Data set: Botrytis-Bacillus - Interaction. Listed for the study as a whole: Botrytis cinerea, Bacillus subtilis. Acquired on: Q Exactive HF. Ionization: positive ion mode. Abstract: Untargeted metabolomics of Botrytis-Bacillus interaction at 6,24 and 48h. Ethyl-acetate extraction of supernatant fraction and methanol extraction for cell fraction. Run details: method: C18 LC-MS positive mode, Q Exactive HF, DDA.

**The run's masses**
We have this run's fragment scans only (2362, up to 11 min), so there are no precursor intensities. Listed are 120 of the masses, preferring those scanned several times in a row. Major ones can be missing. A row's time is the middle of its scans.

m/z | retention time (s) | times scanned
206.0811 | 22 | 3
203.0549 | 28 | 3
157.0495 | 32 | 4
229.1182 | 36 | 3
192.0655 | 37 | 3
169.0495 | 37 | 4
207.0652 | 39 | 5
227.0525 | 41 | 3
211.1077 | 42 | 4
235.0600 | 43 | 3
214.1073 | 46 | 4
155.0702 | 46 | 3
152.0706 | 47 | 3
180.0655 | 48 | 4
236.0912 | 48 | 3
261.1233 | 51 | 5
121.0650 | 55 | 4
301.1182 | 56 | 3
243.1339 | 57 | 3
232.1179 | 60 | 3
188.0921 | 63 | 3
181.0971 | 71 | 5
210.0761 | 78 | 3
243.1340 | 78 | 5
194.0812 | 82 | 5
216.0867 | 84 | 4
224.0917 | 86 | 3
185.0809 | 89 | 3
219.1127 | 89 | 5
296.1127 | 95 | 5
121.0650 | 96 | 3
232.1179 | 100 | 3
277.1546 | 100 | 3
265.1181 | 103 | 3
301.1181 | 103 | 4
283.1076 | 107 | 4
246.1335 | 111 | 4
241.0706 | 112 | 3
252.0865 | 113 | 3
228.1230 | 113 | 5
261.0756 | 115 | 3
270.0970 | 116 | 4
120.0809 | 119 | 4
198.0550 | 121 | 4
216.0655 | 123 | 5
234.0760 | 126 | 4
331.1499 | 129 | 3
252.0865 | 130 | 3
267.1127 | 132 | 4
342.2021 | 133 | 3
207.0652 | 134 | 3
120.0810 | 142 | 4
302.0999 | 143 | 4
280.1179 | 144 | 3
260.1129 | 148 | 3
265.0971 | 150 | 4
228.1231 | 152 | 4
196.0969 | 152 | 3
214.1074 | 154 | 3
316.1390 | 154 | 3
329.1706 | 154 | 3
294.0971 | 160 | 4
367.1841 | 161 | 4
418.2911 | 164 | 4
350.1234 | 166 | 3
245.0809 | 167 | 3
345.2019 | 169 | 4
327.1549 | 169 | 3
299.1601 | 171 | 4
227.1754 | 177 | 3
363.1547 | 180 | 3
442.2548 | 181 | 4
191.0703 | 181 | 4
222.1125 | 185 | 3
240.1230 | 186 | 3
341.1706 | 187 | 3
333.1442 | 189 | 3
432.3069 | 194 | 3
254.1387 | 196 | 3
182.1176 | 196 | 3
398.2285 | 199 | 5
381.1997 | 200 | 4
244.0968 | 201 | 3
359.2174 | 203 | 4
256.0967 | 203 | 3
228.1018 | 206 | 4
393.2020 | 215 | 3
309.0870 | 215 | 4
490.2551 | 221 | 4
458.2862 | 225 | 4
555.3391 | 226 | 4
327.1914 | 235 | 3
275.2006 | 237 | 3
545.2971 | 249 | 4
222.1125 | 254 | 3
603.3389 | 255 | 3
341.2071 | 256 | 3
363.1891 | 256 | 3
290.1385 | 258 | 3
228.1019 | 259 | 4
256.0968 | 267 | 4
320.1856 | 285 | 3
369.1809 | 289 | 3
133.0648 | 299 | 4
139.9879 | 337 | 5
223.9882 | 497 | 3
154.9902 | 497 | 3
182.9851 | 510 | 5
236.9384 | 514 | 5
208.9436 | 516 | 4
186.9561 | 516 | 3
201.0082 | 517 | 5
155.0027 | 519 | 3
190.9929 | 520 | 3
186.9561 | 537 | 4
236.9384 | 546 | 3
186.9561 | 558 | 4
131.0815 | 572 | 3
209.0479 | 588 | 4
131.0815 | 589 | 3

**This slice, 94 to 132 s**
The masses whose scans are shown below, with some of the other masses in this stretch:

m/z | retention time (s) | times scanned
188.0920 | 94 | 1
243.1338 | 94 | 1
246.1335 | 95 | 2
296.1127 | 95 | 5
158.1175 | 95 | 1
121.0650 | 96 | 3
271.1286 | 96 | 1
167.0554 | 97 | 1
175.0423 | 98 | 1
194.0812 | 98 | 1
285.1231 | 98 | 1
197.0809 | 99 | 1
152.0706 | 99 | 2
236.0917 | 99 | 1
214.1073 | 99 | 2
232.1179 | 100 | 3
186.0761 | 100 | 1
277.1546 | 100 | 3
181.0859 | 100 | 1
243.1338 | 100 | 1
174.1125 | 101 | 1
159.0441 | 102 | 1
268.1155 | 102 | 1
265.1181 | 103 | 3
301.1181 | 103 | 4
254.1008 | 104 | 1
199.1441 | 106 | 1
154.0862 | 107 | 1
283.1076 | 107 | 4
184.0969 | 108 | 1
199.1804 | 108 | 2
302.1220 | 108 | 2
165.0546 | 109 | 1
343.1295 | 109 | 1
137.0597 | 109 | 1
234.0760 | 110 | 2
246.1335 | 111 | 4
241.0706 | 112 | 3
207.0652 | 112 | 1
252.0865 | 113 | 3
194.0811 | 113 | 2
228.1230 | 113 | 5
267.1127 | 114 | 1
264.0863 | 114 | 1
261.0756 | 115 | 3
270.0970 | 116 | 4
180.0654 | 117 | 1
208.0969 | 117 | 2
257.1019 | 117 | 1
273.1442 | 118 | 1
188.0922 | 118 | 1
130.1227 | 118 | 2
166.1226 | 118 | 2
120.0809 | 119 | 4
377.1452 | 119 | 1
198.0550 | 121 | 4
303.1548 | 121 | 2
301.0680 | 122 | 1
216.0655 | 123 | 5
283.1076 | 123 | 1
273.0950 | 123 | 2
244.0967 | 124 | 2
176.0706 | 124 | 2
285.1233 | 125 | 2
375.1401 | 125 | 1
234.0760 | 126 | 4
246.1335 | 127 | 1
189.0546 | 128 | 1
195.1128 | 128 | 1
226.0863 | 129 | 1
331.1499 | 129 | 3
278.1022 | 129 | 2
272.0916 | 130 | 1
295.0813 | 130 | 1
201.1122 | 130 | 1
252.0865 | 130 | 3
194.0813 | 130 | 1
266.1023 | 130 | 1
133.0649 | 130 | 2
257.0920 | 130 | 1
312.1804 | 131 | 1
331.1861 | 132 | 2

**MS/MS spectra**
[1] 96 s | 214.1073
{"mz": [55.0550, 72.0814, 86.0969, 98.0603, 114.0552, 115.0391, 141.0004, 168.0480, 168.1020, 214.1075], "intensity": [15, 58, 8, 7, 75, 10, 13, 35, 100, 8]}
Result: The ion is C10H16NO4+. (p = 1.00).
Annotated peaks:
  55.0550: C4H7+
  72.0814: C4H10N+
  86.0969: C5H12N+
  98.0603: C5H8NO+
  114.0552: C5H8NO2+
  115.0391: C5H7O3+ (loss of C5H9NO)
  168.1020: C9H14NO2+ (loss of CH2O2)
  214.1075: C10H16NO4+ (precursor)

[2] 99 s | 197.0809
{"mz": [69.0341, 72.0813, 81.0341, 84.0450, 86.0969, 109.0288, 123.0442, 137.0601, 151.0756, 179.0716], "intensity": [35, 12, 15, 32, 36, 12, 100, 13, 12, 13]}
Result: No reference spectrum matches. No confident formula. Precursor loses H2O to 179.0716, CH2O2 to 151.0756, C2H4O2 to 137.0601. Small ions: 137.0601 C8H9O2+, 123.0442 C7H7O2+, 109.0288 C6H5O2+, 81.0341 C5H5O+, 69.0341 C4H5O+.

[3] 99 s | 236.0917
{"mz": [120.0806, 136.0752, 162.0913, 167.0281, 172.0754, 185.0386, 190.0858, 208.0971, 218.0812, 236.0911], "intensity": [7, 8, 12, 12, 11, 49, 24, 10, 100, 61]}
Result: The ion is C12H14NO4+. This scan alone may not settle the call. (p = 0.97).
Annotated peaks:
  120.0806: C8H10N+
  136.0752: C8H10NO+
  162.0913: C10H12NO+ (loss of C2H2O3)
  172.0754: C11H10NO+ (loss of CH2O2 + H2O)
  208.0971: C11H14NO3+ (loss of CO)
  218.0812: C12H12NO3+ (loss of H2O)
  236.0911: C12H14NO4+ (precursor)

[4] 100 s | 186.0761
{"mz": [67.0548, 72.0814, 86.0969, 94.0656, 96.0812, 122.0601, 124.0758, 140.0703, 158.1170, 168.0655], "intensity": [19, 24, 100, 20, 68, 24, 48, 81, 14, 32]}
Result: Likely formula C8H11NO4 ([M+H]+, ion C8H12NO4+). (p = 0.82).
Annotated peaks:
  67.0548: C5H7+
  72.0814: C4H10N+
  86.0969: C5H12N+ (loss of C3O4)
  94.0656: C6H8N+ (loss of C2H4O4)
  96.0812: C6H10N+ (loss of C2H2O4)
  122.0601: C7H8NO+ (loss of CH2O2 + H2O)
  124.0758: C7H10NO+ (loss of CH2O3)
  140.0703: C7H10NO2+ (loss of CH2O2)
  168.0655: C8H10NO3+ (loss of H2O)

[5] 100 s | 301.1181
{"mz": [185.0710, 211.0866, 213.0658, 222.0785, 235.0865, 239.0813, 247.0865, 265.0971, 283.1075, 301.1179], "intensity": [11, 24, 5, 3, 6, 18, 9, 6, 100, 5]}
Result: The ion is C16H17N2O4+.

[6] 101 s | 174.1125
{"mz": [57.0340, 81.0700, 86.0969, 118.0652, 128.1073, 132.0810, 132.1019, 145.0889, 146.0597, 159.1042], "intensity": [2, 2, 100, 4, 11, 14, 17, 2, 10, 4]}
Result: Tentatively N-acetyl-l-leucine, CC(=O)NC(CC(C)C)C(=O)O or a related isomer (C8H15NO3, [M+H]+). (p = 0.57). Likely class: Carboxylic acids and derivatives.
Annotated peaks:
  86.0969: C5H12N+ (loss of C3H4O3)
  128.1073: C7H14NO+ (loss of CH2O2)
  132.1019: C6H14NO2+ (loss of C2H2O)

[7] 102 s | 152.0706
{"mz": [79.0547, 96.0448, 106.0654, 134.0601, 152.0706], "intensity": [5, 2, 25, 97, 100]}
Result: Likely formula C8H9NO2 ([M+H]+, ion C8H10NO2+). (p = 0.81).
Annotated peaks:
  79.0547: C6H7+ (loss of C2H3NO2)
  106.0654: C7H8N+ (loss of CH2O2)
  134.0601: C8H8NO+ (loss of H2O)
  152.0706: C8H10NO2+ (precursor)

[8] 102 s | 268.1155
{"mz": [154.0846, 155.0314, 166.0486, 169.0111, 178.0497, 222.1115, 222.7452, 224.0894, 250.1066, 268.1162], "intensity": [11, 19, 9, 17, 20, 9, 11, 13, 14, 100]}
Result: Likely formula C11H19NO5 ([M+Na]+, ion C11H19NNaO5+). (p = 0.96). Likely class: Carboxylic acids and derivatives.
Annotated peaks:
  154.0846: C6H13NNaO2+
  155.0314: C5H8NaO4+
  166.0486: C6H9NNaO3+
  169.0111: C5H6NaO5+ (loss of C6H13N)
  222.1115: C10H17NNaO3+ (loss of CH2O2)
  224.0894: C9H15NNaO4+ (loss of C2H4O)
  250.1066: C11H17NNaO4+ (loss of H2O)
  268.1162: C11H19NNaO5+ (precursor)

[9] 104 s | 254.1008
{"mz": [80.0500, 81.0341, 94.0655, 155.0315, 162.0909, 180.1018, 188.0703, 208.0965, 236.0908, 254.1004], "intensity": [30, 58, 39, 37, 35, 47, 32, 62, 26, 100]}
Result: Likely formula C10H17NO5 ([M+Na]+, ion C10H17NNaO5+). Another ion of the same compound would help confirm this. (p = 0.80).
Annotated peaks:
  80.0500: C5H6N+
  81.0341: C5H5O+
  94.0655: C6H8N+
  155.0315: C5H8NaO4+ (loss of C5H9NO)
  162.0909: C10H12NO+
  180.1018: C10H14NO2+
  236.0908: C10H15NNaO4+ (loss of H2O)
  254.1004: C10H17NNaO5+ (precursor)

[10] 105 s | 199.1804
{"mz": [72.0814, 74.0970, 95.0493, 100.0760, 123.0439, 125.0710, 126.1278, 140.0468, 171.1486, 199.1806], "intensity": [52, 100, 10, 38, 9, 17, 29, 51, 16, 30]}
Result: Likely formula C11H22N2O ([M+H]+, ion C11H23N2O+). (p = 0.90). Likely class: Organic carbonic acids and derivatives.
Annotated peaks:
  72.0814: C4H10N+
  74.0970: C4H12N+
  95.0493: C6H7O+
  100.0760: C5H10NO+ (loss of C6H13N)
  126.1278: C8H16N+ (loss of C3H7NO)
  199.1806: C11H23N2O+ (precursor)
Chance of each structure for C11H22N2O [M+H]+:
  3-cyclohexyl-1,1-diethylurea, CCN(CC)C(=O)NC1CCCCC1, p=41%
  not listed, p=59%

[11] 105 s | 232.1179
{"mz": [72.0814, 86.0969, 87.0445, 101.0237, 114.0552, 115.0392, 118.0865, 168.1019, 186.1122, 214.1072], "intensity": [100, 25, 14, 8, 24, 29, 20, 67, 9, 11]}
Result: Tentatively CC(C)C(NC(=O)CCCC(=O)O)C(=O)O or a related isomer (C10H17NO5, [M+H]+). (p = 0.52). Likely class: Carboxylic acids and derivatives.
Annotated peaks:
  72.0814: C4H10N+
  86.0969: C5H12N+
  87.0445: C4H7O2+
  101.0237: C4H5O3+
  114.0552: C5H8NO2+
  115.0392: C5H7O3+
  118.0865: C5H12NO2+
  168.1019: C9H14NO2+ (loss of CH2O2 + H2O)
  186.1122: C9H16NO3+ (loss of CH2O2)
  214.1072: C10H16NO4+ (loss of H2O)
Chance of each structure for C10H17NO5 [M+H]+:
  CC(C)C(NC(=O)CCCC(=O)O)C(=O)O, p=46%
  not listed, p=54%

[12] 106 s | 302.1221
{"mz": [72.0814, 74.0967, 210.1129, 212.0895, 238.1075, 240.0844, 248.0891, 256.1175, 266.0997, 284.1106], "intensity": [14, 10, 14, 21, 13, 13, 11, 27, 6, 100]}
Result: The ion is C16H17N2O4+. What was isolated is the M+1 isotope of that ion.

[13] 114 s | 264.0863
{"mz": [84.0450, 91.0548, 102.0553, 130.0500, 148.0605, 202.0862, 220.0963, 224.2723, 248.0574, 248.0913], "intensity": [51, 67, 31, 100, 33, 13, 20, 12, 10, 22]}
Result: Likely formula C13H13NO5 ([M+H]+, ion C13H14NO5+). (p = 0.71). Likely class: Carboxylic acids and derivatives.
Annotated peaks:
  84.0450: C4H6NO+
  91.0548: C7H7+
  102.0553: C4H8NO2+
  130.0500: C5H8NO3+
  148.0605: C5H10NO4+
  202.0862: C12H12NO2+ (loss of CH2O3)

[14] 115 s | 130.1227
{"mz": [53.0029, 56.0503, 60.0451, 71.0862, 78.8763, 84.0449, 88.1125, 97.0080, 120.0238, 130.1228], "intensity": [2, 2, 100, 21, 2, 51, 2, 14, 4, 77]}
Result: Likely formula C7H15NO ([M+H]+, ion C7H16NO+). (p = 0.96).
Annotated peaks:
  60.0451: C2H6NO+ (loss of C5H10)
  71.0862: C5H11+ (loss of C2H5NO)
  130.1228: C7H16NO+ (precursor)
Chance of each structure for C7H15NO [M+H]+:
  N-(2-methylbutyl)acetamide, CCC(C)CNC(C)=O, p=11%
  N-pentylacetamide, CCCCCNC(C)=O, p=9%
  N-(3-Methylbutyl)acetamide, CC(=O)NCCC(C)C, p=7%
  not listed, p=73%

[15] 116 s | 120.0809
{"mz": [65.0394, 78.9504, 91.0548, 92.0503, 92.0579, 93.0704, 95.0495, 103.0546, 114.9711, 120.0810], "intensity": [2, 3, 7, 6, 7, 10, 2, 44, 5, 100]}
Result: The ion is C8H10N+. (p = 1.00). Likely class: Organonitrogen compounds. May be an in-source fragment.
Annotated peaks:
  65.0394: C5H5+ (loss of C3H5N)
  91.0548: C7H7+ (loss of CH3N)
  92.0503: C6H6N+ (loss of C2H4)
  93.0704: C7H9+ (loss of HCN)
  103.0546: C8H7+ (loss of NH3)
  120.0810: C8H10N+ (precursor)

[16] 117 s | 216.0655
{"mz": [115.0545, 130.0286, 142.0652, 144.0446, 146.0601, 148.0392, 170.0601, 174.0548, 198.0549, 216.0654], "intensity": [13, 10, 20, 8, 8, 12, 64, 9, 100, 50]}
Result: The ion is C12H10NO3+. (p = 1.00).
Annotated peaks:
  115.0545: C9H7+
  142.0652: C10H8N+ (loss of C2H2O3)
  144.0446: C9H6NO+ (loss of C3H4O2)
  146.0601: C9H8NO+ (loss of C3H2O2)
  148.0392: C8H6NO2+ (loss of C4H4O)
  170.0601: C11H8NO+ (loss of CH2O2)
  174.0548: C10H8NO2+ (loss of C2H2O)
  198.0549: C12H8NO2+ (loss of H2O)
  216.0654: C12H10NO3+ (precursor)

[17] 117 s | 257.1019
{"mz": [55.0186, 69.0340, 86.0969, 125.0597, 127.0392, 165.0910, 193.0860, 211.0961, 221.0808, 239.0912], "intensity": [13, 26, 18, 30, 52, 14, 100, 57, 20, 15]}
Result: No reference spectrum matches. No confident formula. Precursor loses 2 H2O to 221.0808, CH2O2 to 211.0961, CH2O2 + H2O to 193.0860, C5H8O4 to 125.0597. Small ions: 127.0392 C6H7O3+, 125.0597 C7H9O2+, 86.0969 C5H12N+, 69.0340 C4H5O+. Possible markers: 86.0969 (leucine or isoleucine immonium).

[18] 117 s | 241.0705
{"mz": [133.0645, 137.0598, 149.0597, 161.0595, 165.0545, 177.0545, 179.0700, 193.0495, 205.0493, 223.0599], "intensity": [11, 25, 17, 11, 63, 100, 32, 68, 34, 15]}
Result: Likely formula C11H12O6 ([M+H]+, ion C11H13O6+). (p = 0.95).
Annotated peaks:
  133.0645: C9H9O+
  137.0598: C8H9O2+
  149.0597: C9H9O2+ (loss of C2H4O4)
  161.0595: C10H9O2+ (loss of CH4O4)
  165.0545: C9H9O3+ (loss of C2H4O3)
  177.0545: C10H9O3+ (loss of CH2O2 + H2O)
  179.0700: C10H11O3+ (loss of CH2O3)
  193.0495: C10H9O4+ (loss of CH4O2)
  205.0493: C11H9O4+ (loss of 2 H2O)
  223.0599: C11H11O5+ (loss of H2O)

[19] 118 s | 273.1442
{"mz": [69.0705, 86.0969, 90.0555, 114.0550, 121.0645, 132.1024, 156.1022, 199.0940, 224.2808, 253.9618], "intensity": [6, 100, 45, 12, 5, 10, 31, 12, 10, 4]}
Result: Likely formula C12H20N2O5 ([M+H]+, ion C12H21N2O5+). (p = 0.93). Likely class: Carboxylic acids and derivatives.
Annotated peaks:
  69.0705: C5H9+
  86.0969: C5H12N+
  90.0555: C3H8NO2+
  114.0550: C5H8NO2+
  121.0645: C8H9O+
  132.1024: C6H14NO2+
  156.1022: C8H14NO2+

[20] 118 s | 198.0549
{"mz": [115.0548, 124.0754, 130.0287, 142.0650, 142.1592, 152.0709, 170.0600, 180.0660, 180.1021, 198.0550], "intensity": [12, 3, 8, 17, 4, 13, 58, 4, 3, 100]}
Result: The ion is C12H8NO2+. (p = 0.98).
Annotated peaks:
  115.0548: C9H7+ (loss of C3HNO2)
  142.0650: C10H8N+ (loss of C2O2)
  170.0600: C11H8NO+ (loss of CO)
  198.0550: C12H8NO2+ (precursor)

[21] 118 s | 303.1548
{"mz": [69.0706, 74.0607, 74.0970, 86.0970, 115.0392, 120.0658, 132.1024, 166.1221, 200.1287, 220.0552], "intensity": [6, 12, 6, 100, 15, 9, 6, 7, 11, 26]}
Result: Likely formula C13H22N2O6 ([M+H]+, ion C13H23N2O6+). (p = 0.93). Likely class: Carboxylic acids and derivatives.
Annotated peaks:
  69.0706: C5H9+
  74.0607: C3H8NO+
  74.0970: C4H12N+
  86.0970: C5H12N+
  115.0392: C5H7O3+
  120.0658: C4H10NO3+
  132.1024: C6H14NO2+
  200.1287: C10H18NO3+

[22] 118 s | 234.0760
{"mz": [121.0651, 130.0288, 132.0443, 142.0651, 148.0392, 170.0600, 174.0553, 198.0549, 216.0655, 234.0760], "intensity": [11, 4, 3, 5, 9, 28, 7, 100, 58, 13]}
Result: The ion is C12H12NO4+. (p = 1.00).
Annotated peaks:
  121.0651: C8H9O+
  142.0651: C10H8N+ (loss of C2H4O4)
  148.0392: C8H6NO2+ (loss of C4H6O2)
  170.0600: C11H8NO+ (loss of CH2O2 + H2O)
  174.0553: C10H8NO2+ (loss of C2H4O2)
  198.0549: C12H8NO2+ (loss of 2 H2O)
  216.0655: C12H10NO3+ (loss of H2O)
  234.0760: C12H12NO4+ (precursor)

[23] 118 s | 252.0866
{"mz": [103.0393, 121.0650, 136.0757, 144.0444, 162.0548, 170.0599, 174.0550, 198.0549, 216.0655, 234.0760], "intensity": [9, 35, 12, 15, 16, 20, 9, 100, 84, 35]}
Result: The ion is C12H14NO5+. (p = 1.00).
Annotated peaks:
  103.0393: C4H7O3+
  121.0650: C8H9O+
  136.0757: C8H10NO+
  144.0444: C9H6NO+
  162.0548: C9H8NO2+ (loss of C3H6O3)
  170.0599: C11H8NO+
  174.0550: C10H8NO2+ (loss of C2H6O3)
  198.0549: C12H8NO2+ (loss of 3 H2O)
  216.0655: C12H10NO3+ (loss of 2 H2O)
  234.0760: C12H12NO4+ (loss of H2O)
Chance of each structure for C12H15NO6 [M+H-H2O]+:
  2-(2,3,4,5-tetrahydroxypent-1-enylamino)benzoic acid, O=C(O)c1ccccc1NC=C(O)C(O)C(O)CO, p=47%
  not listed, p=53%

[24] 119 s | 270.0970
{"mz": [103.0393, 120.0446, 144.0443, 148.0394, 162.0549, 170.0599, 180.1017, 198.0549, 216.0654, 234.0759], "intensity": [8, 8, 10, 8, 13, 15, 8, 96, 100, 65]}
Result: Likely formula C12H15NO6 ([M+H]+, ion C12H16NO6+). (p = 0.98). Likely class: Benzene and substituted derivatives.
Annotated peaks:
  103.0393: C4H7O3+
  120.0446: C7H6NO+
  144.0443: C9H6NO+
  148.0394: C8H6NO2+
  162.0549: C9H8NO2+
  170.0599: C11H8NO+
  180.1017: C10H14NO2+ (loss of C2H2O4)
  198.0549: C12H8NO2+
  216.0654: C12H10NO3+ (loss of 3 H2O)
  234.0759: C12H12NO4+ (loss of 2 H2O)
Chance of each structure for C12H15NO6 [M+H]+:
  2-(2,3,4,5-tetrahydroxypent-1-enylamino)benzoic acid, O=C(O)c1ccccc1NC=C(O)C(O)C(O)CO, p=48%
  2-[(2,3,4-trihydroxyoxolan-2-yl)methylamino]benzoic acid, O=C(O)c1ccccc1NCC1(O)OCC(O)C1O, p=13%
  Nc1c(C(=O)O)cccc1C1OC(CO)C(O)C1O, p=6%
  O=C(O)c1ccccc1NC1OC(CO)C(O)C1O, p=4%
  2-[(3,4,5-trihydroxyoxan-2-yl)amino]benzoic acid, O=C(O)c1ccccc1NC1OCC(O)C(O)C1O, p=4%
  not listed, p=25%

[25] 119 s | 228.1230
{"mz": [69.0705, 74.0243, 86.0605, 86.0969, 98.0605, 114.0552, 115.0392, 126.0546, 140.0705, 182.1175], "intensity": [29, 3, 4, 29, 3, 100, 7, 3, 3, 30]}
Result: The ion is C11H18NO4+. (p = 1.00). Likely class: Carboxylic acids and derivatives.
Annotated peaks:
  69.0705: C5H9+
  86.0605: C4H8NO+
  86.0969: C5H12N+
  114.0552: C5H8NO2+
  115.0392: C5H7O3+
  182.1175: C10H16NO2+ (loss of CH2O2)
Chance of each structure:
  CCC(C)C(C(=O)O)N1C(=O)CC(C)C1=O as [M+H]+, p=6%
  CCC(C)C(NC(=O)C(C)CC(=O)O)C(=O)O as [M+H-H2O]+ (in silico), p=4%
  not listed, p=90%

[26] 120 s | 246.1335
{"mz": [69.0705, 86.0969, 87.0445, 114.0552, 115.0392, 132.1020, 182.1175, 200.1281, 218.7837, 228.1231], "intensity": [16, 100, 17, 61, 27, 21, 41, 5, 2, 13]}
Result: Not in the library, but it fragments like 2-(3-carboxypropanoylamino)-3-methylpentanoic acid (CCC(C)C(NC(=O)CCC(=O)O)C(=O)O) offset by +14.0157 = +CH2. So [M+H]+ of C11H19NO5. Reads as one more CH2 (methylated form or homolog).
Annotated peaks:
  69.0705: C5H9+
  86.0969: C5H12N+
  87.0445: C4H7O2+
  114.0552: C5H8NO2+
  115.0392: C5H7O3+
  132.1020: C6H14NO2+
  182.1175: C10H16NO2+ (loss of CH2O2 + H2O)
  200.1281: C10H18NO3+ (loss of CH2O2)
  228.1231: C11H18NO4+ (loss of H2O)

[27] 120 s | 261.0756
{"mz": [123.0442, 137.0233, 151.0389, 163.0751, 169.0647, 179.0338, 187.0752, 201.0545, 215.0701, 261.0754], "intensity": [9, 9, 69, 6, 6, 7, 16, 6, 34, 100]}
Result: The ion is C14H13O5+. (p = 1.00).
Annotated peaks:
  123.0442: C7H7O2+
  137.0233: C7H5O3+
  151.0389: C8H7O3+
  163.0751: C10H11O2+ (loss of C4H2O3)
  169.0647: C12H9O+ (loss of C2H4O4)
  179.0338: C9H7O4+ (loss of C5H6O)
  187.0752: C12H11O2+ (loss of C2H2O3)
  201.0545: C12H9O3+ (loss of C2H4O2)
  215.0701: C13H11O3+ (loss of CH2O2)
  261.0754: C14H13O5+ (precursor)

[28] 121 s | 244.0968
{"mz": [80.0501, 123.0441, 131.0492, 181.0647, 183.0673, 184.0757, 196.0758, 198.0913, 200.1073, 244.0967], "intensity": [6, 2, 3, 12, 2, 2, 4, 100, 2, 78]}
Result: Likely formula C14H13NO3 ([M+H]+, ion C14H14NO3+). (p = 0.86).
Annotated peaks:
  80.0501: C5H6N+
  181.0647: C13H9O+ (loss of CH5NO2)
  196.0758: C13H10NO+ (loss of CH4O2)
  198.0913: C13H12NO+ (loss of CH2O2)
  244.0967: C14H14NO3+ (precursor)

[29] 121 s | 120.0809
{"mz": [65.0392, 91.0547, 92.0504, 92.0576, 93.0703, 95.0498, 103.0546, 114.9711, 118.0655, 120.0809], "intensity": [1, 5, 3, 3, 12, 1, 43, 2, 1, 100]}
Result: The ion is C8H10N+. (p = 1.00). Likely class: Organonitrogen compounds.
Annotated peaks:
  91.0547: C7H7+ (loss of CH3N)
  92.0504: C6H6N+ (loss of C2H4)
  93.0703: C7H9+ (loss of HCN)
  103.0546: C8H7+ (loss of NH3)
  120.0809: C8H10N+ (precursor)

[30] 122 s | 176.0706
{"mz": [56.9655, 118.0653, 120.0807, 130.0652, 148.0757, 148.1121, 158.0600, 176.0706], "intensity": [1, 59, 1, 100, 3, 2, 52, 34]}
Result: The ion is C10H10NO2+. (p = 1.00).
Annotated peaks:
  118.0653: C8H8N+ (loss of C2H2O2)
  130.0652: C9H8N+ (loss of CH2O2)
  158.0600: C10H8NO+ (loss of H2O)
  176.0706: C10H10NO2+ (precursor)

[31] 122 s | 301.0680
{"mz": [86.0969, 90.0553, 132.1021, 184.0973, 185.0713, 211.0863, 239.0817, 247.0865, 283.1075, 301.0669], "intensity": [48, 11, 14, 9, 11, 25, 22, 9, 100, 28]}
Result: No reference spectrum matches. No confident formula. Small ions: 90.0553 C3H8NO2+, 86.0969 C5H12N+. Possible markers: 86.0969 (leucine or isoleucine immonium).

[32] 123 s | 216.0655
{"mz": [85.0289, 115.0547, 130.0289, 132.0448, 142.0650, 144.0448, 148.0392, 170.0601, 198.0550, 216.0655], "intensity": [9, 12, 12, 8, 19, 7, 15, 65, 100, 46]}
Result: The ion is C12H10NO3+. (p = 1.00).
Annotated peaks:
  85.0289: C4H5O2+
  115.0547: C9H7+
  132.0448: C8H6NO+ (loss of C4H4O2)
  142.0650: C10H8N+ (loss of C2H2O3)
  144.0448: C9H6NO+ (loss of C3H4O2)
  148.0392: C8H6NO2+ (loss of C4H4O)
  170.0601: C11H8NO+ (loss of CH2O2)
  198.0550: C12H8NO2+ (loss of H2O)
  216.0655: C12H10NO3+ (precursor)

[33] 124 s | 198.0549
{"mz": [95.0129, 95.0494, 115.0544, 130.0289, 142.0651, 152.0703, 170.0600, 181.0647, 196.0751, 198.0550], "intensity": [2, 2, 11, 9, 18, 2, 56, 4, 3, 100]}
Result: The ion is C12H8NO2+. (p = 0.99).
Annotated peaks:
  115.0544: C9H7+ (loss of C3HNO2)
  142.0651: C10H8N+ (loss of C2O2)
  170.0600: C11H8NO+ (loss of CO)
  198.0550: C12H8NO2+ (precursor)

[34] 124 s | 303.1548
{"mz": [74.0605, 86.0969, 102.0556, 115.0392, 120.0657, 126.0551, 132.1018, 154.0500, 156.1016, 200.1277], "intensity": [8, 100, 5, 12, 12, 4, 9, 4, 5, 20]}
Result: Likely formula C13H22N2O6 ([M+H]+, ion C13H23N2O6+). (p = 0.95). Likely class: Carboxylic acids and derivatives.
Annotated peaks:
  74.0605: C3H8NO+
  86.0969: C5H12N+
  102.0556: C4H8NO2+
  115.0392: C5H7O3+
  120.0657: C4H10NO3+
  126.0551: C6H8NO2+
  132.1018: C6H14NO2+
  156.1016: C8H14NO2+
  200.1277: C10H18NO3+

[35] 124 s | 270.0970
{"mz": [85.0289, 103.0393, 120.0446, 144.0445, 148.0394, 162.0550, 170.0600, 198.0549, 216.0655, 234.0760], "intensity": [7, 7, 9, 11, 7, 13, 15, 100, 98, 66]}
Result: Likely formula C12H15NO6 ([M+H]+, ion C12H16NO6+). (p = 0.99). Likely class: Benzene and substituted derivatives.
Annotated peaks:
  85.0289: C4H5O2+
  103.0393: C4H7O3+
  120.0446: C7H6NO+
  144.0445: C9H6NO+
  148.0394: C8H6NO2+
  162.0550: C9H8NO2+
  170.0600: C11H8NO+
  198.0549: C12H8NO2+
  216.0655: C12H10NO3+ (loss of 3 H2O)
  234.0760: C12H12NO4+ (loss of 2 H2O)
Chance of each structure for C12H15NO6 [M+H]+:
  2-(2,3,4,5-tetrahydroxypent-1-enylamino)benzoic acid, O=C(O)c1ccccc1NC=C(O)C(O)C(O)CO, p=48%
  2-[(2,3,4-trihydroxyoxolan-2-yl)methylamino]benzoic acid, O=C(O)c1ccccc1NCC1(O)OCC(O)C1O, p=13%
  Nc1c(C(=O)O)cccc1C1OC(CO)C(O)C1O, p=6%
  O=C(O)c1ccccc1NC1OC(CO)C(O)C1O, p=4%
  2-[(3,4,5-trihydroxyoxan-2-yl)amino]benzoic acid, O=C(O)c1ccccc1NC1OCC(O)C(O)C1O, p=4%
  not listed, p=25%

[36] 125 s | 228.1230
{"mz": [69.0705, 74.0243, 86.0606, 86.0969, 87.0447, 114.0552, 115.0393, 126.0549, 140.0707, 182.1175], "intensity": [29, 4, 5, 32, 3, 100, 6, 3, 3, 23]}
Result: Appears at about the same time as scan 26, and the two masses fit one molecule, C11H19NO5, as [M+H]+ there and [M+H-H2O]+ here. That would make the ion C11H18NO4+.
Annotated peaks:
  69.0705: C5H9+
  74.0243: C2H4NO2+
  86.0606: C4H8NO+
  86.0969: C5H12N+
  114.0552: C5H8NO2+
  115.0393: C5H7O3+
  182.1175: C10H16NO2+ (loss of CH2O2)
Chance of each structure:
  CCC(C)C(C(=O)O)N1C(=O)CC(C)C1=O as [M+H]+, p=6%
  CCC(C)C(NC(=O)C(C)CC(=O)O)C(=O)O as [M+H-H2O]+ (in silico), p=4%
  not listed, p=90%

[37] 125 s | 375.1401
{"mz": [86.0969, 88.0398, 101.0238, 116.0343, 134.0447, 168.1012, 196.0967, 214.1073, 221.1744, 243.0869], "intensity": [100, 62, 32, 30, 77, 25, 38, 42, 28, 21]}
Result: Likely formula C15H22N2O9 ([M+H]+, ion C15H23N2O9+). (p = 0.97). Likely class: Carboxylic acids and derivatives.
Annotated peaks:
  86.0969: C5H12N+
  88.0398: C3H6NO2+
  101.0238: C4H5O3+
  116.0343: C4H6NO3+
  134.0447: C4H8NO4+
  196.0967: C10H14NO3+
  214.1073: C10H16NO4+
  243.0869: C11H15O6+

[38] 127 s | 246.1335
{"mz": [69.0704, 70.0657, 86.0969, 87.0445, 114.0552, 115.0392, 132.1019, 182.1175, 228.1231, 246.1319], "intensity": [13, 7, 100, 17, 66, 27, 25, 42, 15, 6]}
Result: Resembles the [M+H]+ spectrum of 2-(3-carboxypropanoylamino)-3-methylpentanoic acid (CCC(C)C(NC(=O)CCC(=O)O)C(=O)O, m/z 232.1179); the precursor differs by +CH2. Likely C11H19NO5, observed as [M+H]+. Most simply one more CH2 (methylated form or homolog), position undetermined. Treat the relationship as a lead only.
Annotated peaks:
  69.0704: C5H9+
  86.0969: C5H12N+
  87.0445: C4H7O2+
  114.0552: C5H8NO2+
  115.0392: C5H7O3+
  132.1019: C6H14NO2+
  182.1175: C10H16NO2+ (loss of CH2O2 + H2O)
  228.1231: C11H18NO4+ (loss of H2O)
  246.1319: C11H20NO5+ (precursor)

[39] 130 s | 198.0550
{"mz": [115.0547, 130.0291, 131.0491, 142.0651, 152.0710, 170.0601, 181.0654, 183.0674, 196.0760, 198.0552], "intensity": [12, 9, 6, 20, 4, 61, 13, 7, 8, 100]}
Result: The ion is C12H8NO2+. (p = 0.99).
Annotated peaks:
  115.0547: C9H7+ (loss of C3HNO2)
  131.0491: C9H7O+ (loss of C3HNO)
  142.0651: C10H8N+ (loss of C2O2)
  170.0601: C11H8NO+ (loss of CO)
  198.0552: C12H8NO2+ (precursor)

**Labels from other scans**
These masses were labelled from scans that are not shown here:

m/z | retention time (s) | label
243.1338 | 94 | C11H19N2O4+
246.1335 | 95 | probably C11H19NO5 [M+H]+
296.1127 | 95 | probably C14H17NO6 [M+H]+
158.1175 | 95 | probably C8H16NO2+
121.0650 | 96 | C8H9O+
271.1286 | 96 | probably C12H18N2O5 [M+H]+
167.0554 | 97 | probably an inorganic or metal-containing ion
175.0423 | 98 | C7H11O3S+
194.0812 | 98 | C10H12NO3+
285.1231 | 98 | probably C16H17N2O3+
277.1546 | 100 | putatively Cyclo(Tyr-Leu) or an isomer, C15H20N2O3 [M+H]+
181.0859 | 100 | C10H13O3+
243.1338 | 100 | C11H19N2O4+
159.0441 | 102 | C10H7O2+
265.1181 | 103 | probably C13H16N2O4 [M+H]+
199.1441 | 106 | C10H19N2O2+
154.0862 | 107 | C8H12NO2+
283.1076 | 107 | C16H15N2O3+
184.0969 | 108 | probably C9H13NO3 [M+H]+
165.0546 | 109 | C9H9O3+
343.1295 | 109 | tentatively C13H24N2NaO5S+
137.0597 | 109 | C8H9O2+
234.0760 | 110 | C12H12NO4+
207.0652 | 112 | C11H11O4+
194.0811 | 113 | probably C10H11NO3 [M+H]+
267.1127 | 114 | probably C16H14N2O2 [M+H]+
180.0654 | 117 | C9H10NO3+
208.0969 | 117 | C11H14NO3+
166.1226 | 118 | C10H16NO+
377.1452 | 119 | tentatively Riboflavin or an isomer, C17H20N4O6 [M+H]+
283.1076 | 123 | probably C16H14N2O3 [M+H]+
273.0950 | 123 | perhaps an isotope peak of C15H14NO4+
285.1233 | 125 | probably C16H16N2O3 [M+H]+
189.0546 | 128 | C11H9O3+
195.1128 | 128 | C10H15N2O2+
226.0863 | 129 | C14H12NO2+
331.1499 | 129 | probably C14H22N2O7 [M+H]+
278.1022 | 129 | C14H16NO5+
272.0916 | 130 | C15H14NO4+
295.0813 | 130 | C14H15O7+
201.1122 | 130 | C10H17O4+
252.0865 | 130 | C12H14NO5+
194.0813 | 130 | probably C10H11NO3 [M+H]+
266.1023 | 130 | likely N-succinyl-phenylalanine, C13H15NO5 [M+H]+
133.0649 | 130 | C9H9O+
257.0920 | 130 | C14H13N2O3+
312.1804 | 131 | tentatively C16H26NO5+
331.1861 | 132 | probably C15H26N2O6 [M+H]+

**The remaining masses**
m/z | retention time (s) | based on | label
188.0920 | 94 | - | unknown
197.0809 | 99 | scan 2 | unknown
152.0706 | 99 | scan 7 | probably C8H9NO2 [M+H]+
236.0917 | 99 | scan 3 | probably C12H14NO4+
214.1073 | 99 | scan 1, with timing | probably [M+H-H2O]+ of the molecule that gives 232.1179 (tentatively CC(C)C(NC(=O)CCCC(=O)O)C(=O)O or an isomer)
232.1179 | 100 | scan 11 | tentatively CC(C)C(NC(=O)CCCC(=O)O)C(=O)O or an isomer, C10H17NO5 [M+H]+
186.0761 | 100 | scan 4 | probably C8H11NO4 [M+H]+
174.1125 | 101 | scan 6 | tentatively N-acetyl-l-leucine or an isomer, C8H15NO3 [M+H]+
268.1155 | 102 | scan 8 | probably C11H19NO5 [M+Na]+
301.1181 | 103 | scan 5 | probably C16H17N2O4+
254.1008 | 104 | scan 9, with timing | probably [M+Na]+ of the molecule that gives 232.1179 (tentatively CC(C)C(NC(=O)CCCC(=O)O)C(=O)O or an isomer)
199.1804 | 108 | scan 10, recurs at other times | probably C11H22N2O [M+H]+ (perhaps background, or a peak's tail)
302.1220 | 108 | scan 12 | perhaps an isotope peak of C16H17N2O4+
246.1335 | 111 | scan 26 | probably C11H19NO5 [M+H]+
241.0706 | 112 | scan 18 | probably C11H12O6 [M+H]+
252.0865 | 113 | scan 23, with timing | probably [M+H-H2O]+ of the molecule that gives 270.0970 (C12H15NO6)
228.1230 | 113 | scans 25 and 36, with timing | probably [M+H-H2O]+ of the molecule that gives 246.1335 (C11H19NO5)
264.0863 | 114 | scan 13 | probably C13H13NO5 [M+H]+
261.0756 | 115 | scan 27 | C14H13O5+
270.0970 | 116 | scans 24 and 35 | probably C12H15NO6 [M+H]+
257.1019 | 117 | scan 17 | unknown
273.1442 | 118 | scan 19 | probably C12H20N2O5 [M+H]+
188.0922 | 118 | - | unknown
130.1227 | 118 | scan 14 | probably C7H15NO [M+H]+
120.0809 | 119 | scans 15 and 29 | C8H10N+
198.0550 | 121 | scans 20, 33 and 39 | C12H8NO2+
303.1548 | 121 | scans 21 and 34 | probably C13H22N2O6 [M+H]+
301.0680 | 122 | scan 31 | unknown
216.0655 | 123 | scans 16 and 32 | C12H10NO3+
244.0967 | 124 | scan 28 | probably C14H13NO3 [M+H]+
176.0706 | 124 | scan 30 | C10H10NO2+
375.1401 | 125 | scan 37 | probably C15H22N2O9 [M+H]+
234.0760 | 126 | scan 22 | C12H12NO4+
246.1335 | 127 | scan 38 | probably C11H19NO5 [M+H]+

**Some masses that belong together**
- At 100 s, 3 masses probably come from one molecule, tentatively CC(C)C(NC(=O)CCCC(=O)O)C(=O)O or an isomer (C10H17NO5): 232.1179 [M+H]+, 254.1008 [M+Na]+ and 214.1073 [M+H-H2O]+.
- At 111 s, 2 masses probably come from one molecule, C11H19NO5: 246.1335 [M+H]+ and 228.1230 [M+H-H2O]+.
- At 116 s, 2 masses probably come from one molecule, C12H15NO6: 270.0970 [M+H]+ and 252.0865 [M+H-H2O]+.